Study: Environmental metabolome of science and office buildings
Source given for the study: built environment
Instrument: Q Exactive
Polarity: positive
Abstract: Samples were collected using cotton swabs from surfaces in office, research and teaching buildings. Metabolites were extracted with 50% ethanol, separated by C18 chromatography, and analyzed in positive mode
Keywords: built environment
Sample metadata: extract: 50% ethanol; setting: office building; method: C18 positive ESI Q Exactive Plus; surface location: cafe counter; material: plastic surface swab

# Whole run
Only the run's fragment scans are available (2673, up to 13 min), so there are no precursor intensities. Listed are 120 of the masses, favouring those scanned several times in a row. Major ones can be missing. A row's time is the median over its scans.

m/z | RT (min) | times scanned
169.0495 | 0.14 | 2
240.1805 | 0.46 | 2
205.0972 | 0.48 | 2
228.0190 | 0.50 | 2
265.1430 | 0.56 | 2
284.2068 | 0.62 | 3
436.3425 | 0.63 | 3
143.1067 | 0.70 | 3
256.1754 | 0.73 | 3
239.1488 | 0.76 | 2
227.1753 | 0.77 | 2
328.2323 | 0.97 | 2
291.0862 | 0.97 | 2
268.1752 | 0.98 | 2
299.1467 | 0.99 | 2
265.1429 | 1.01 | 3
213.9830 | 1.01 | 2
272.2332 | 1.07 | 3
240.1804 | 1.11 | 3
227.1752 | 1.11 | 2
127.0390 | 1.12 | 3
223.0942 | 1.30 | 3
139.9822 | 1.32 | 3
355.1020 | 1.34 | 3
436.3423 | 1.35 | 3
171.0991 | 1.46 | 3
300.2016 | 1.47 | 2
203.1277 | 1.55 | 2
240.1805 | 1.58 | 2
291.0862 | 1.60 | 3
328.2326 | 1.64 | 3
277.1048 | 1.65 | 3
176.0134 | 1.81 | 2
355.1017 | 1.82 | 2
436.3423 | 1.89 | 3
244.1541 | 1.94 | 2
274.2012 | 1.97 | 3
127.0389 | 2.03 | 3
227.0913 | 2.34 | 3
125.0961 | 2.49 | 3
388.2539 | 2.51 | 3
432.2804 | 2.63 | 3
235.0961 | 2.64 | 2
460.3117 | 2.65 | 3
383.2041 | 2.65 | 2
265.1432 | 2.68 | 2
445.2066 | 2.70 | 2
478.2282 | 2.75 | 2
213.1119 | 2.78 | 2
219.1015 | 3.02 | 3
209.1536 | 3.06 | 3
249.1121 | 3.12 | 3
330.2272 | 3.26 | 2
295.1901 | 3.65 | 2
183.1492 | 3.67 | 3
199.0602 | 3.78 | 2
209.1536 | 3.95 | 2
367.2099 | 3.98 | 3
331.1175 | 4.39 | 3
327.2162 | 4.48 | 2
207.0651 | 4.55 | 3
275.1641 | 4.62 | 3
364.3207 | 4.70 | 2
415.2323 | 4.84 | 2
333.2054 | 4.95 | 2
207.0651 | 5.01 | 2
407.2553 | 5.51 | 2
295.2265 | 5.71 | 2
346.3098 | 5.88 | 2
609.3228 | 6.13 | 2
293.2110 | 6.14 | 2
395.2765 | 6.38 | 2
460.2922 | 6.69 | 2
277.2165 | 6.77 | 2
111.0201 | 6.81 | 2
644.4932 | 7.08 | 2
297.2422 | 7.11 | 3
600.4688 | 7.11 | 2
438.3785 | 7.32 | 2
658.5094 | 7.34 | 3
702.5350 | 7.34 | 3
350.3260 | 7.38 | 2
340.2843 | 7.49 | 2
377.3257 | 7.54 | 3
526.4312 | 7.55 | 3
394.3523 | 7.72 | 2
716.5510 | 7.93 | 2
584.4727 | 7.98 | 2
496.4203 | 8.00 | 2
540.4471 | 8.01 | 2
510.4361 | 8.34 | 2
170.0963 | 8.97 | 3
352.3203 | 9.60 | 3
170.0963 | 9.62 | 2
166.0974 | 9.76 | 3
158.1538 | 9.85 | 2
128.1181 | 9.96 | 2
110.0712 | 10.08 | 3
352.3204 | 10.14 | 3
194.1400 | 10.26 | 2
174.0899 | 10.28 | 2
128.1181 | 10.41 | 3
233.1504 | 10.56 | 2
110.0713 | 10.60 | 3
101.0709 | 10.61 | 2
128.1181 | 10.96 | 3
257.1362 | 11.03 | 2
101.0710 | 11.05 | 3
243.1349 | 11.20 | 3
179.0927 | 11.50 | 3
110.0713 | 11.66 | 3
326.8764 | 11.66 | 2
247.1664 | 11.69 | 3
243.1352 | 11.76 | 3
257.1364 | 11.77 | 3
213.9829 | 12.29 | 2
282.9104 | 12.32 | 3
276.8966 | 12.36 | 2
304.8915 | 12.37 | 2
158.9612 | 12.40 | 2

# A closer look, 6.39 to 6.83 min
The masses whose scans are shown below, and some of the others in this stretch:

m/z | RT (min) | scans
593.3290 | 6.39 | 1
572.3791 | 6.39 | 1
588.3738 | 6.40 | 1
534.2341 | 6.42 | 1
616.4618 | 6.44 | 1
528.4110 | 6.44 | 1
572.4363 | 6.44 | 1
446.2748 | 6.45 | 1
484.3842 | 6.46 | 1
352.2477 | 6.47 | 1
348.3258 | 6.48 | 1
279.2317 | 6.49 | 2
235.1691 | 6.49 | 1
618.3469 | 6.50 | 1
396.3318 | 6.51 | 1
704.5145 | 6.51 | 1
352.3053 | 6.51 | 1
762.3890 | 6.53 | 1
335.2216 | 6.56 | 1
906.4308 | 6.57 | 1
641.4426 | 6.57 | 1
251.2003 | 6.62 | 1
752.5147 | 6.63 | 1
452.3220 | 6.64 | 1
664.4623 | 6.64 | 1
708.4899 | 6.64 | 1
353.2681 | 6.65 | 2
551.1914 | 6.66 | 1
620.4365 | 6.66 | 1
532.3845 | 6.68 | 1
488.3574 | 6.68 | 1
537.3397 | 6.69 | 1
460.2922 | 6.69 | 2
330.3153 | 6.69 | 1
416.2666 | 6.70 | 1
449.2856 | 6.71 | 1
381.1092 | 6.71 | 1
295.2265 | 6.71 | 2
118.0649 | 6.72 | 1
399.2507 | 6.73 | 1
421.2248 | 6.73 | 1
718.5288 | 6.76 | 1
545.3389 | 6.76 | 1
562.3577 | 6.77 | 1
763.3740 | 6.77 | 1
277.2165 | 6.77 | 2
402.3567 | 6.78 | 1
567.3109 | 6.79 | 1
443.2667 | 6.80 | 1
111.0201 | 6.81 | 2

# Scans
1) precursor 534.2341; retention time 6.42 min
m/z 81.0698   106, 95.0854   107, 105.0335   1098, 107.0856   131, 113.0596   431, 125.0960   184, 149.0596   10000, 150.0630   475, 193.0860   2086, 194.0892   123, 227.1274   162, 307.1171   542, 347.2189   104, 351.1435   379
C27H36NO10+; most likely C27H32O10 as [M+NH4]+. No structure assigned. Class: Benzene and substituted derivatives.
Annotated peaks: 307.1171 C16H19O6+; 193.0860 C11H13O3+; 149.0596 C9H9O2+; 113.0596 C6H9O2+; 105.0335 C7H5O+
Candidates for C27H32O10 [M+NH4]+, with the chance of each: O=C(CCCC(=O)OCCOCCOC(=O)c1ccccc1)OCCOCCOC(=O)c1ccccc1 (in silico) 0.20; something else 0.80

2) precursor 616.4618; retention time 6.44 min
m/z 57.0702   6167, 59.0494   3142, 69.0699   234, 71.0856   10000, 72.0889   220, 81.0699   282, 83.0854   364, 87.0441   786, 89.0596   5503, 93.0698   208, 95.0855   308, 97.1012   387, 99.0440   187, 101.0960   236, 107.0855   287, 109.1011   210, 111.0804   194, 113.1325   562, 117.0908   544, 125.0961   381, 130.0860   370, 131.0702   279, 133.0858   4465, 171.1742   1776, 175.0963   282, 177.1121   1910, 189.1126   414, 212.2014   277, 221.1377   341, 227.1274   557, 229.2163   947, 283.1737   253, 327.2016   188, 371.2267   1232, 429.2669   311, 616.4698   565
C30H66NO11+; most likely C30H62O11 as [M+NH4]+. No structure assigned. Class: Organooxygen compounds.
Annotated peaks: 616.4698 precursor; 371.2267 C16H35O9+; 229.2163 C14H29O2+; 227.1274 C12H19O4+; 189.1126 C9H17O4+; 177.1121 C8H17O4+; 171.1742 C11H23O+; 133.0858 C6H13O3+; 117.0908 C6H13O2+; 113.1325 C8H17+; 89.0596 C4H9O2+; 87.0441 C4H7O2+; 71.0856 C5H11+; 59.0494 C3H7O+; 57.0702 C4H9+
Candidates for C30H62O11 [M+NH4]+, with the chance of each: CCCCCCCCOCC(C)OCC(C)OCCOCCOCCOCCOCCOCCOCCOCCO (in silico) 0.15; something else 0.85

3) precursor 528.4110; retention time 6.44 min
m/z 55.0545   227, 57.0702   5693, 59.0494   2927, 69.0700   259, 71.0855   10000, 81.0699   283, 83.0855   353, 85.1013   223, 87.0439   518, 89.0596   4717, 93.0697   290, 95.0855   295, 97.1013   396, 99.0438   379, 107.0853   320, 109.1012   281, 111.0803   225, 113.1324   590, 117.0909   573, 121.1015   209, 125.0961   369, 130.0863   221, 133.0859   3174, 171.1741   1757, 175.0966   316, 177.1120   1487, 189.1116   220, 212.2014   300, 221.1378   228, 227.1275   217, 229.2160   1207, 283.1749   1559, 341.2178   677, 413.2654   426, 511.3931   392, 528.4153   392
C26H58NO9+; most likely C26H54O9 as [M+NH4]+. No structure assigned. Class: Organooxygen compounds.
Annotated peaks: 528.4153 precursor; 341.2178 C15H33O8+; 283.1749 C12H27O7+; 229.2160 C14H29O2+; 177.1120 C8H17O4+; 171.1741 C11H23O+; 133.0859 C6H13O3+; 117.0909 C6H13O2+; 113.1324 C8H17+; 89.0596 C4H9O2+; 87.0439 C4H7O2+; 71.0855 C5H11+; 59.0494 C3H7O+; 57.0702 C4H9+
Candidates for C26H54O9 [M+NH4]+, with the chance of each: CCCCCCCCOCC(C)OCC(C)OCCOCCOCCOCCOCCOCCO (in silico) 0.11; CCCCCCCCCCOCCOCCOCCOCCOCCOCCOCCOCCO 0.03; CCCCC(CC)COCC(C)OCC(C)OCCOCCOCCOCCOCCOCCO (in silico) 0.03; something else 0.83

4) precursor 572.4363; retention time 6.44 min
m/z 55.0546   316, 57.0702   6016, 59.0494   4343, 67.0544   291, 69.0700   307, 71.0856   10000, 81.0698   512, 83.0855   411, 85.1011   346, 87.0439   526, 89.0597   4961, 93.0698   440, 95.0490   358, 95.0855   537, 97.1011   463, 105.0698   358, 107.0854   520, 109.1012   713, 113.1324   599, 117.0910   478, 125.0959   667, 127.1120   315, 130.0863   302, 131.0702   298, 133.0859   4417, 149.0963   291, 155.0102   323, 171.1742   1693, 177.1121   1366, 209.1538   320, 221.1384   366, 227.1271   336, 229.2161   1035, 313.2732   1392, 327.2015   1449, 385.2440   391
C28H62NO10+; most likely C28H58O10 as [M+NH4]+. No structure assigned. Class: Organooxygen compounds.
Annotated peaks: 327.2015 C14H31O8+; 313.2732 C19H37O3+; 229.2161 C14H29O2+; 177.1121 C8H17O4+; 171.1742 C11H23O+; 133.0859 C6H13O3+; 125.0959 C8H13O+; 117.0910 C6H13O2+; 113.1324 C8H17+; 109.1012 C8H13+; 107.0854 C8H11+; 97.1011 C7H13+; 95.0855 C7H11+; 93.0698 C7H9+; 89.0597 C4H9O2+; 87.0439 C4H7O2+; 83.0855 C6H11+; 81.0698 C6H9+; 71.0856 C5H11+; 59.0494 C3H7O+; 57.0702 C4H9+
Candidates for C28H58O10 [M+NH4]+, with the chance of each: CCCCCCCCOCC(C)OCC(C)OCCOCCOCCOCCOCCOCCOCCO (in silico) 0.13; CCCCCCCCCCOCCOCCOCCOCCOCCOCCOCCOCCOCCO 0.03; something else 0.84

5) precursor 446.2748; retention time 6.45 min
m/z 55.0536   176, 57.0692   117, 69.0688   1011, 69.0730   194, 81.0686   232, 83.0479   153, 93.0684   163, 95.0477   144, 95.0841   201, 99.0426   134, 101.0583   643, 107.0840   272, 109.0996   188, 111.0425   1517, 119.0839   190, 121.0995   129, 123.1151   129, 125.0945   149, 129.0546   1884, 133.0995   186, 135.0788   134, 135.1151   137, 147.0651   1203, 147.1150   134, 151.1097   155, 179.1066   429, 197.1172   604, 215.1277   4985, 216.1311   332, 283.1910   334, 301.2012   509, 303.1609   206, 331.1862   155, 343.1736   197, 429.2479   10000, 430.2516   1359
[M+NH4]+ of C22H36O8; best candidate, uncertain: CC1(C)COC(=O)CCCCC(=O)OCC(C)(C)COC(=O)CCCCC(=O)OC1.
Annotated peaks: 429.2479 C22H37O8+; 301.2012 C16H29O5+; 215.1277 C11H19O4+; 197.1172 C11H17O3+; 179.1066 C11H15O2+; 147.0651 C6H11O4+; 129.0546 C6H9O3+
Candidates for C22H36O8 [M+NH4]+, with the chance of each: CC1(C)COC(=O)CCCCC(=O)OCC(C)(C)COC(=O)CCCCC(=O)OC1 0.64; something else 0.36

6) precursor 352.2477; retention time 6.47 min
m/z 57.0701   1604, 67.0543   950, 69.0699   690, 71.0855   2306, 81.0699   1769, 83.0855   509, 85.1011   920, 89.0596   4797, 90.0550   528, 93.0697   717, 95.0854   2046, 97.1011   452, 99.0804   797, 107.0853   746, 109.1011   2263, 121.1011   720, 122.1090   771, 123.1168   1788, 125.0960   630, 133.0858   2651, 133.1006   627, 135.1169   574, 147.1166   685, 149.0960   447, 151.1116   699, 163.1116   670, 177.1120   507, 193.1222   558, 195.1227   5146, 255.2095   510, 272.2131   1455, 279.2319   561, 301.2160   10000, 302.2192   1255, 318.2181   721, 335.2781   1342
Tentative composition C20H34NO4+.
Annotated peaks: 279.2319 C18H31O2+; 272.2131 C19H28O+•; 193.1222 C12H17O2+; 163.1116 C11H15O+; 151.1116 C10H15O+; 149.0960 C10H13O+; 147.1166 C11H15+; 135.1169 C10H15+; 133.1006 C10H13+; 125.0960 C8H13O+; 123.1168 C9H15+; 121.1011 C9H13+; 109.1011 C8H13+; 107.0853 C8H11+; 99.0804 C6H11O+; 97.1011 C7H13+; 95.0854 C7H11+; 93.0697 C7H9+; 85.1011 C6H13+; 83.0855 C6H11+; 81.0699 C6H9+; 71.0855 C5H11+; 69.0699 C5H9+; 67.0543 C5H7+; 57.0701 C4H9+
Candidates for C20H30O4 [M+NH4]+, with the chance of each: CC(C)(OO)C1=CC2=CCC3C(C)(C(=O)O)CCCC3(C)C2CC1 0.07; 9,13-Epidioxy-8(14)-abieten-18-oic acid, CC(C)C12C=C3CCC4C(C)(C(=O)O)CCCC4(C)C3(CC1)OO2 0.06; CC(C)C1=CC23CCC4C(C)(C(=O)O)CCCC4(C)C2CC1OO3 0.04; something else 0.83

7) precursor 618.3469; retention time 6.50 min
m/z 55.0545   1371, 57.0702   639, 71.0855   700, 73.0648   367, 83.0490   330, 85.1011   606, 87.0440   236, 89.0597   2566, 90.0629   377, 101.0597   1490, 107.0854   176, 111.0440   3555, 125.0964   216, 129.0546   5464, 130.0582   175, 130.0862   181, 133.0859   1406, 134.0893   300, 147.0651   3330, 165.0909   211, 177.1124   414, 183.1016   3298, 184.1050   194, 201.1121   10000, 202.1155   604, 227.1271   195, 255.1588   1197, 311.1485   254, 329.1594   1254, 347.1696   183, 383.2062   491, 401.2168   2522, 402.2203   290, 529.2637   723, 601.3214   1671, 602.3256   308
Likely (AA-BD)3 cyclic, O=C1CCCCC(=O)OCCCCOC(=O)CCCCC(=O)OCCCCOC(=O)CCCCC(=O)OCCCCO1 (C30H48O12, [M+NH4]+). Class: Carboxylic acids and derivatives.
Annotated peaks: 601.3214 C30H49O12+; 529.2637 C26H41O11+; 401.2168 C20H33O8+; 383.2062 C20H31O7+; 329.1594 C16H25O7+; 255.1588 C14H23O4+; 201.1121 C10H17O4+; 183.1016 C10H15O3+; 177.1124 C8H17O4+; 147.0651 C6H11O4+; 133.0859 C6H13O3+; 129.0546 C6H9O3+; 111.0440 C6H7O2+; 101.0597 C5H9O2+; 89.0597 C4H9O2+; 85.1011 C6H13+; 71.0855 C5H11+; 57.0702 C4H9+; 55.0545 C4H7+
Candidates for C30H48O12 [M+NH4]+, with the chance of each: (AA-BD)3 cyclic, O=C1CCCCC(=O)OCCCCOC(=O)CCCCC(=O)OCCCCOC(=O)CCCCC(=O)OCCCCO1 0.79; something else 0.21

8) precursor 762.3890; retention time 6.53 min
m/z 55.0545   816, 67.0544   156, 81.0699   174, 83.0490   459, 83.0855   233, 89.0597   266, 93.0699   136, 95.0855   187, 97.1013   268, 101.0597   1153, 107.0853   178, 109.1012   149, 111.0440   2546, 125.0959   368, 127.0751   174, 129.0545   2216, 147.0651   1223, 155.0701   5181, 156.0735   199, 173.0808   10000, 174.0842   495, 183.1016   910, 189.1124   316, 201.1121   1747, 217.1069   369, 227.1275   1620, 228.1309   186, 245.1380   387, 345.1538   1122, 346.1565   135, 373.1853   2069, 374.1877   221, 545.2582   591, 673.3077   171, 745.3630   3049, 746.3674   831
Neutral losses: NH3 to 745.3630. Low-mass fragments fit 173.0808 C8H13O4+, 155.0701 C8H11O3+, 147.0651 C6H11O4+, 129.0545 C6H9O3+, 111.0440 C6H7O2+, 101.0597 C5H9O2+, 55.0545 C4H7+. No confident formula. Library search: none.

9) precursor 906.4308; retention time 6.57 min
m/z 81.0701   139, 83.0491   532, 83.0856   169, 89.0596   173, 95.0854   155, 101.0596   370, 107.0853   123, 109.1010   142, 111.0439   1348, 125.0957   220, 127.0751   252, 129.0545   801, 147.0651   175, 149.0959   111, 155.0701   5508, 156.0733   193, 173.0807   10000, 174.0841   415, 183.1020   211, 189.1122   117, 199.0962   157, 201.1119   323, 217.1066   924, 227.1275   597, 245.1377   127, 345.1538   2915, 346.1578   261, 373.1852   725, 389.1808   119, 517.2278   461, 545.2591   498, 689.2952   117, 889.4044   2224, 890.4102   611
Tentative composition C42H68NO20+.
Annotated peaks: 889.4044 C42H65O20+; 545.2591 C26H41O12+; 517.2278 C24H37O12+; 373.1852 C18H29O8+; 345.1538 C16H25O8+; 227.1275 C12H19O4+; 217.1066 C10H17O5+; 173.0807 C8H13O4+; 155.0701 C8H11O3+; 129.0545 C6H9O3+; 111.0439 C6H7O2+; 83.0491 C5H7O+

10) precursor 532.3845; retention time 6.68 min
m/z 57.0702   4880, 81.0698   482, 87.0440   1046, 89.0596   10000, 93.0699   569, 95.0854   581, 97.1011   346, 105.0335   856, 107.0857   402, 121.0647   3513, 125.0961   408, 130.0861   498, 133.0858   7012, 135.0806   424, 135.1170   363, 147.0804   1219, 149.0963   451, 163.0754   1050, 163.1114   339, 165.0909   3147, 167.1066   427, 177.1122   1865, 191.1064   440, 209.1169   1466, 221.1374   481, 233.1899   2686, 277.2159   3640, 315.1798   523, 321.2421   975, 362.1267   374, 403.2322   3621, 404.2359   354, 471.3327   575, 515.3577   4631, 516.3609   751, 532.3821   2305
Likely CC(C)(C)CC(C)(C)c1ccc(OCCOCCOCCOCCOCCOCCOCCO)cc1 (C28H50O8, [M+NH4]+). Class: Benzene and substituted derivatives.
Annotated peaks: 532.3821 precursor; 515.3577 C28H51O8+; 471.3327 C26H47O7+; 403.2322 C20H35O8+; 315.1798 C16H27O6+; 277.2159 C18H29O2+; 233.1899 C16H25O+; 209.1169 C12H17O3+; 191.1064 C12H15O2+; 167.1066 C10H15O2+; 165.0909 C10H13O2+; 163.0754 C10H11O2+; 149.0963 C10H13O+; 147.0804 C10H11O+; 135.0806 C9H11O+; 125.0961 C8H13O+; 121.0647 C8H9O+; 107.0857 C8H11+; 105.0335 C7H5O+; 95.0854 C7H11+; 93.0699 C7H9+; 87.0440 C4H7O2+; 81.0698 C6H9+; 57.0702 C4H9+
Candidates for C28H50O8 [M+NH4]+, with the chance of each: CC(C)(C)CC(C)(C)c1ccc(OCCOCCOCCOCCOCCOCCOCCO)cc1 0.74; something else 0.26

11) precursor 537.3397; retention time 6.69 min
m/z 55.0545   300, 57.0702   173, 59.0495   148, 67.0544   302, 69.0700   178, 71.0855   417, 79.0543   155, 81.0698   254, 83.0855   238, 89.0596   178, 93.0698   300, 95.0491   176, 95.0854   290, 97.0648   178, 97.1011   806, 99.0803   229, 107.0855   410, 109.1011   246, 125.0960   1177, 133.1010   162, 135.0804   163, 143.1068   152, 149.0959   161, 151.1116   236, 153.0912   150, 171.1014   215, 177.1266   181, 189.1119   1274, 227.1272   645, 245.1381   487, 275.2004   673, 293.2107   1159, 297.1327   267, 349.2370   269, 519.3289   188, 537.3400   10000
Comes out with scan 10, and the two masses fit one molecule, C28H50O8, as [M+NH4]+ there and [M+Na]+ here. Likely CC(C)(C)CC(C)(C)c1ccc(OCCOCCOCCOCCOCCOCCOCCO)cc1 (C28H50O8, [M+Na]+). Class: Benzene and substituted derivatives. This ion alone may not settle the call.
Annotated peaks: 537.3400 precursor; 519.3289 C28H48NaO7+; 349.2370 C21H33O4+; 297.1327 C15H21O6+; 293.2107 C18H29O3+; 275.2004 C18H27O2+; 245.1381 C12H21O5+; 227.1272 C12H19O4+; 189.1119 C9H17O4+; 177.1266 C12H17O+; 171.1014 C9H15O3+; 153.0912 C9H13O2+; 151.1116 C10H15O+; 149.0959 C10H13O+; 143.1068 C8H15O2+; 135.0804 C9H11O+; 133.1010 C10H13+; 125.0960 C8H13O+; 109.1011 C8H13+; 107.0855 C8H11+; 99.0803 C6H11O+; 97.1011 C7H13+; 97.0648 C6H9O+; 95.0854 C7H11+; 95.0491 C6H7O+; 93.0698 C7H9+; 83.0855 C6H11+; 81.0698 C6H9+; 79.0543 C6H7+; 71.0855 C5H11+; 69.0700 C5H9+; 67.0544 C5H7+; 59.0495 C3H7O+; 57.0702 C4H9+; 55.0545 C4H7+

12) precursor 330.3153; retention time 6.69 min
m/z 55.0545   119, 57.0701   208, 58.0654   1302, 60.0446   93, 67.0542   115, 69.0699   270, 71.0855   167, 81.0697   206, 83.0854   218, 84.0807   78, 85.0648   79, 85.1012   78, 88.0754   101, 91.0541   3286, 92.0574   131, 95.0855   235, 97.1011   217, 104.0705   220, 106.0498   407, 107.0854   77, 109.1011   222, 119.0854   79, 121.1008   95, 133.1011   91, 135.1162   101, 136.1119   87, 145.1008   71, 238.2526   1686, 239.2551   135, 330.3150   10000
[M]+ of C23H40N; a weak lead is benzyl-dimethyl-tetradec-1-enylazanium, CCCCCCCCCCCCC=C[N+](C)(C)Cc1ccccc1 or something close to it.
Annotated peaks: 330.3150 precursor; 238.2526 C16H32N+; 109.1011 C8H13+; 97.1011 C7H13+; 95.0855 C7H11+; 91.0541 C7H7+; 83.0854 C6H11+; 81.0697 C6H9+; 71.0855 C5H11+; 69.0699 C5H9+; 58.0654 C3H8N+; 57.0701 C4H9+

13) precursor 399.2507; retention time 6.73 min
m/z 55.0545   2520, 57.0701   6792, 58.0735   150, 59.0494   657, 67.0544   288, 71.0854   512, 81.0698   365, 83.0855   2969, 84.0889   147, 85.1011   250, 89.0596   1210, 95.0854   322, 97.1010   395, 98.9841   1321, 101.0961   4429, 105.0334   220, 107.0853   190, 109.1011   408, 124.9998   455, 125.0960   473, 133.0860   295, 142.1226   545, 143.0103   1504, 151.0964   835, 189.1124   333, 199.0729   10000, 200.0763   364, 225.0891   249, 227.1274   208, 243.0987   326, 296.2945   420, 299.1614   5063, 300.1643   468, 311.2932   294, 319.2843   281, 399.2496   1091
Likely Tri(butoxyethyl)phosphate, CCCCOCCOP(=O)(OCCOCCCC)OCCOCCCC (C18H39O7P, [M+H]+). Class: Organic phosphoric acids and derivatives.
Annotated peaks: 399.2496 precursor; 299.1614 C12H28O6P+; 199.0729 C6H16O5P+; 151.0964 C6H15O4+; 143.0103 C2H8O5P+; 125.0960 C8H13O+; 124.9998 C2H6O4P+; 109.1011 C8H13+; 101.0961 C6H13O+; 98.9841 H4O4P+; 89.0596 C4H9O2+; 83.0855 C6H11+; 71.0854 C5H11+; 59.0494 C3H7O+; 57.0701 C4H9+; 55.0545 C4H7+
Candidates for C18H39O7P [M+H]+, with the chance of each: Tri(butoxyethyl)phosphate, CCCCOCCOP(=O)(OCCOCCCC)OCCOCCCC 0.79; something else 0.21

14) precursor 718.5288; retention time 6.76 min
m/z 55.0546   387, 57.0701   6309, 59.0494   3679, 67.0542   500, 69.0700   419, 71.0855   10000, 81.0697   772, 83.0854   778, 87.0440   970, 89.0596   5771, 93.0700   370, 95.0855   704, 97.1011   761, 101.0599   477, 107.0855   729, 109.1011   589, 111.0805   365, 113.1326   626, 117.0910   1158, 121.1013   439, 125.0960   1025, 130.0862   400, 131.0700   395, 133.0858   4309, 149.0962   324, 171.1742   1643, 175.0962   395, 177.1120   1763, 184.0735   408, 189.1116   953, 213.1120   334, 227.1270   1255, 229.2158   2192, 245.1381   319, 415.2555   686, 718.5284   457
Tentative composition C35H76NO13+.
Annotated peaks: 718.5284 precursor; 229.2158 C14H29O2+; 227.1270 C12H19O4+; 189.1116 C9H17O4+; 177.1120 C8H17O4+; 171.1742 C11H23O+; 133.0858 C6H13O3+; 125.0960 C8H13O+; 121.1013 C9H13+; 117.0910 C6H13O2+; 113.1326 C8H17+; 109.1011 C8H13+; 107.0855 C8H11+; 101.0599 C5H9O2+; 97.1011 C7H13+; 95.0855 C7H11+; 89.0596 C4H9O2+; 87.0440 C4H7O2+; 83.0854 C6H11+; 81.0697 C6H9+; 71.0855 C5H11+; 69.0700 C5H9+; 67.0542 C5H7+; 59.0494 C3H7O+; 57.0701 C4H9+
Candidates for C35H72O13 [M+NH4]+, with the chance of each: CCCCCCCCOCC(C)OCC(C)OCC(C)OCCOCCOCCOCCOCCOCCOCCOCCOCCO (in silico) 0.21; something else 0.79

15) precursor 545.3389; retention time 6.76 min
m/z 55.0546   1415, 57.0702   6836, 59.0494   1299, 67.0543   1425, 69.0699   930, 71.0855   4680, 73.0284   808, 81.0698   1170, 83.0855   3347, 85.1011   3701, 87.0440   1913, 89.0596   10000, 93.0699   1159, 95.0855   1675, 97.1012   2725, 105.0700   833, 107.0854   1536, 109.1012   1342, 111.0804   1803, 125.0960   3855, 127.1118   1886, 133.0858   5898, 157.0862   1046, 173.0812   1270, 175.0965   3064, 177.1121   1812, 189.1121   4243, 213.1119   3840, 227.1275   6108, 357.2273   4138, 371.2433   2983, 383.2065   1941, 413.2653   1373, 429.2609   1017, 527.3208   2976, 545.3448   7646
Low-mass fragments fit 157.0862 C8H13O3+, 133.0858 C6H13O3+, 127.1118 C8H15O+, 125.0960 C8H13O+, 111.0804 C7H11O+, 109.1012 C8H13+, 107.0854 C8H11+, 105.0700 C8H9+, 97.1012 C7H13+, 95.0855 C7H11+, 93.0699 C7H9+, 89.0596 C4H9O2+, 87.0440 C4H7O2+, 85.1011 C6H13+, 83.0855 C6H11+, 81.0698 C6H9+, 73.0284 C3H5O2+, 71.0855 C5H11+, 69.0699 C5H9+, 67.0543 C5H7+, 59.0494 C3H7O+, 57.0702 C4H9+, 55.0546 C4H7+. No confident formula. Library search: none.

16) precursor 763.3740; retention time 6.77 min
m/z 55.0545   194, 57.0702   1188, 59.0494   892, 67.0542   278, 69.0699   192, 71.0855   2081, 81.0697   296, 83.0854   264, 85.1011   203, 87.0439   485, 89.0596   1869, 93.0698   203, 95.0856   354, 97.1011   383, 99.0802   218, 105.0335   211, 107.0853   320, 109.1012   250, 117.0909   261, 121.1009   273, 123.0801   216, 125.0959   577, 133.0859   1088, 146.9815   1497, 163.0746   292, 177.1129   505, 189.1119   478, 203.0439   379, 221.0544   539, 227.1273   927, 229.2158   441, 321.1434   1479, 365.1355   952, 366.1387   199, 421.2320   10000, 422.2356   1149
Low-mass fragments fit 133.0859 C6H13O3+, 125.0959 C8H13O+, 89.0596 C4H9O2+, 71.0855 C5H11+, 59.0494 C3H7O+, 57.0702 C4H9+. No confident formula. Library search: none.

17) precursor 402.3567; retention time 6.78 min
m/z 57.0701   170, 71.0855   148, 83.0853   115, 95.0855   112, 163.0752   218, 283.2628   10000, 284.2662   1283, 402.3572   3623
Likely 2-hexadecanoyloxyethyl-bis(2-hydroxyethyl)-methylazanium, CCCCCCCCCCCCCCCC(=O)OCC[N+](C)(CCO)CCO or a close isomer (C23H48NO4, [M]+).
Annotated peaks: 402.3572 precursor; 283.2628 C18H35O2+

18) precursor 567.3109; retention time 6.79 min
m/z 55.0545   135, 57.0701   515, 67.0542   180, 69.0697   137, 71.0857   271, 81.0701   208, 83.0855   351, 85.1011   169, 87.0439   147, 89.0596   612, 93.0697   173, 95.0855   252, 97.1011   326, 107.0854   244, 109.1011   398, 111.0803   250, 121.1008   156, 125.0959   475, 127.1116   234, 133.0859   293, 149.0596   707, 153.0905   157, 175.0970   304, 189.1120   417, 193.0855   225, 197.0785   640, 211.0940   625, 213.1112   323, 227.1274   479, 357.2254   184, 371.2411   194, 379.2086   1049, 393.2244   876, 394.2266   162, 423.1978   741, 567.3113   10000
Tentative composition C28H48NaO10+.
Annotated peaks: 567.3113 precursor; 423.1978 C20H32NaO8+; 393.2244 C20H34NaO6+; 379.2086 C19H32NaO6+; 371.2411 C18H36NaO6+; 357.2254 C17H34NaO6+; 227.1274 C12H19O4+; 213.1112 C11H17O4+; 211.0940 C9H16NaO4+; 197.0785 C8H14NaO4+; 193.0855 C11H13O3+; 189.1120 C9H17O4+; 175.0970 C8H15O4+; 153.0905 C9H13O2+; 149.0596 C9H9O2+; 133.0859 C6H13O3+; 127.1116 C8H15O+; 125.0959 C8H13O+; 121.1008 C9H13+; 111.0803 C7H11O+; 109.1011 C8H13+; 107.0854 C8H11+; 97.1011 C7H13+; 95.0855 C7H11+; 93.0697 C7H9+; 89.0596 C4H9O2+; 87.0439 C4H7O2+; 85.1011 C6H13+; 83.0855 C6H11+; 81.0701 C6H9+; 71.0857 C5H11+; 69.0697 C5H9+; 67.0542 C5H7+; 57.0701 C4H9+; 55.0545 C4H7+

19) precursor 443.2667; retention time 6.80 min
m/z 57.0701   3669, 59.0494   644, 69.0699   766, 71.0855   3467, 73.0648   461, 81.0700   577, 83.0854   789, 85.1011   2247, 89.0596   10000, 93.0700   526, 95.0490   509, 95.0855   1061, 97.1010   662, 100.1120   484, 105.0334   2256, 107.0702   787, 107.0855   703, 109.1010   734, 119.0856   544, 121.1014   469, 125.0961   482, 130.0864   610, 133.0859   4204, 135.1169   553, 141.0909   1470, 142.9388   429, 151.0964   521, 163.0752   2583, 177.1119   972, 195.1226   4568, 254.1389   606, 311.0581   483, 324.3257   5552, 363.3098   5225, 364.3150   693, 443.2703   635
[M+H]+ of C20H42O8S; a weak lead is CCCCCCCCCCCCOCCOCCOCCOCCOS(=O)(=O)O or something close to it. Class: Organic sulfuric acids and derivatives.
Annotated peaks: 443.2703 precursor; 363.3098 C20H43O5+; 195.1226 C8H19O5+; 177.1119 C8H17O4+; 163.0752 C10H11O2+; 151.0964 C6H15O4+; 141.0909 C8H13O2+; 135.1169 C10H15+; 133.0859 C6H13O3+; 125.0961 C8H13O+; 121.1014 C9H13+; 119.0856 C9H11+; 109.1010 C8H13+; 107.0855 C8H11+; 107.0702 C4H11O3+; 105.0334 C7H5O+; 97.1010 C7H13+; 95.0855 C7H11+; 95.0490 C6H7O+; 93.0700 C7H9+; 89.0596 C4H9O2+; 85.1011 C6H13+; 83.0854 C6H11+; 81.0700 C6H9+; 73.0648 C4H9O+; 71.0855 C5H11+; 69.0699 C5H9+; 59.0494 C3H7O+; 57.0701 C4H9+

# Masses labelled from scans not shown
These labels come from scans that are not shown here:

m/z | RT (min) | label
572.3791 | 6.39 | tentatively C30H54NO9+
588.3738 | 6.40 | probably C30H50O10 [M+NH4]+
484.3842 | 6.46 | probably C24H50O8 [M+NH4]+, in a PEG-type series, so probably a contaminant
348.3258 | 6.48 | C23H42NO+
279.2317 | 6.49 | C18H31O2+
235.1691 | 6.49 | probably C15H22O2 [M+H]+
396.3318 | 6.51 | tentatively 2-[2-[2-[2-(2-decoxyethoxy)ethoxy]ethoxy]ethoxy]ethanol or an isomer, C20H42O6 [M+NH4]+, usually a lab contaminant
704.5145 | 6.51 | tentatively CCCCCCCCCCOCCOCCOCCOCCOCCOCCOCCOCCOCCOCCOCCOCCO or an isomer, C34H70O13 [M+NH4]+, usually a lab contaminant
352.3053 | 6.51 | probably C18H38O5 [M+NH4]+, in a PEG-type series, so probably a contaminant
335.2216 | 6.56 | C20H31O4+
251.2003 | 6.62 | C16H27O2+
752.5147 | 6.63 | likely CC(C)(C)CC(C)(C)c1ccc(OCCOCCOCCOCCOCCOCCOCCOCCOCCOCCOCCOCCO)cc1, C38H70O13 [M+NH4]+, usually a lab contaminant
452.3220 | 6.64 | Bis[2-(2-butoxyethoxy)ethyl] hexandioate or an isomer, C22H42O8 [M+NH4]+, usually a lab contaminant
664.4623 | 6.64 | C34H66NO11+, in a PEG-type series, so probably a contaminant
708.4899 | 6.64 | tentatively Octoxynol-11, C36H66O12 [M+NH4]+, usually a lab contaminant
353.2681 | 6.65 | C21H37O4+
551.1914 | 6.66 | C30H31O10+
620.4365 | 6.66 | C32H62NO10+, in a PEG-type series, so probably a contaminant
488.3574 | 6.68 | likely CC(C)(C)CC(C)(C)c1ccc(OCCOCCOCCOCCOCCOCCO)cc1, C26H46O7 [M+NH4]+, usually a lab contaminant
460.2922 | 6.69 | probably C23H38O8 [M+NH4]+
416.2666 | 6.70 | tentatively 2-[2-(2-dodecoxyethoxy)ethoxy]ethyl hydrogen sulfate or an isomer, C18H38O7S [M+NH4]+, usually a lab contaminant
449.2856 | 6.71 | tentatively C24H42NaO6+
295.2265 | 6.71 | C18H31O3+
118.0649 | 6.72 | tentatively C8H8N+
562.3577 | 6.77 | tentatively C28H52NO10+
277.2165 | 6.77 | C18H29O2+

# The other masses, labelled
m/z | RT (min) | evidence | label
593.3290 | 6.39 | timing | probably [M+Na]+ of the molecule that gives 588.3738 (C30H50O10)
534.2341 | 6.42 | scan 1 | probably C27H32O10 [M+NH4]+
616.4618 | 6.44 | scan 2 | probably C30H62O11 [M+NH4]+, in a PEG-type series, so probably a contaminant
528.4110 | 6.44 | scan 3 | probably C26H54O9 [M+NH4]+, in a PEG-type series, so probably a contaminant
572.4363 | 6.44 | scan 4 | probably C28H58O10 [M+NH4]+, in a PEG-type series, so probably a contaminant
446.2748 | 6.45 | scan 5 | tentatively CC1(C)COC(=O)CCCCC(=O)OCC(C)(C)COC(=O)CCCCC(=O)OC1, C22H36O8 [M+NH4]+, usually a lab contaminant
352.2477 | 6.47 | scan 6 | tentatively C20H34NO4+
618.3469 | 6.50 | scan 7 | likely (AA-BD)3 cyclic, C30H48O12 [M+NH4]+, usually a lab contaminant
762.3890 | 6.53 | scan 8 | unlabelled
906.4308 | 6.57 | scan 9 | tentatively C42H68NO20+
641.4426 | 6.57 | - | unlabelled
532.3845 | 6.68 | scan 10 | likely CC(C)(C)CC(C)(C)c1ccc(OCCOCCOCCOCCOCCOCCOCCO)cc1, C28H50O8 [M+NH4]+, usually a lab contaminant
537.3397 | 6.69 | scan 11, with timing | probably [M+Na]+ of the molecule that gives 532.3845 (C28H50O8), usually a lab contaminant
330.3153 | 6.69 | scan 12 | tentatively benzyl-dimethyl-tetradec-1-enylazanium or an isomer, C23H40N [M]+, usually a lab contaminant
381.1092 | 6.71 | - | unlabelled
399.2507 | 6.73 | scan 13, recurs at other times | likely Tri(butoxyethyl)phosphate, C18H39O7P [M+H]+, usually a lab contaminant (perhaps background, or a peak's tail)
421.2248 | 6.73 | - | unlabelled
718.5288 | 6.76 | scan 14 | tentatively C35H76NO13+, in a PEG-type series, so probably a contaminant
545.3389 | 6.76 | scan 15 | unlabelled
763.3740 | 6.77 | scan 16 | unlabelled
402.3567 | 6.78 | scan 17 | likely 2-hexadecanoyloxyethyl-bis(2-hydroxyethyl)-methylazanium or an isomer, C23H48NO4 [M]+, usually a lab contaminant
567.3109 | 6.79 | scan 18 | tentatively C28H48NaO10+
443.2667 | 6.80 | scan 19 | tentatively CCCCCCCCCCCCOCCOCCOCCOCCOS(=O)(=O)O or an isomer, C20H42O8S [M+H]+, usually a lab contaminant
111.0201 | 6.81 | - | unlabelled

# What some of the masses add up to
- At 6.40 min, 2 masses probably come from one molecule, C30H50O10: 588.3738 [M+NH4]+ and 593.3290 [M+Na]+.
- At 6.68 min, 2 masses probably come from one molecule, likely CC(C)(C)CC(C)(C)c1ccc(OCCOCCOCCOCCOCCOCCOCCO)cc1 (C28H50O8), usually a lab contaminant: 532.3845 [M+NH4]+ and 537.3397 [M+Na]+.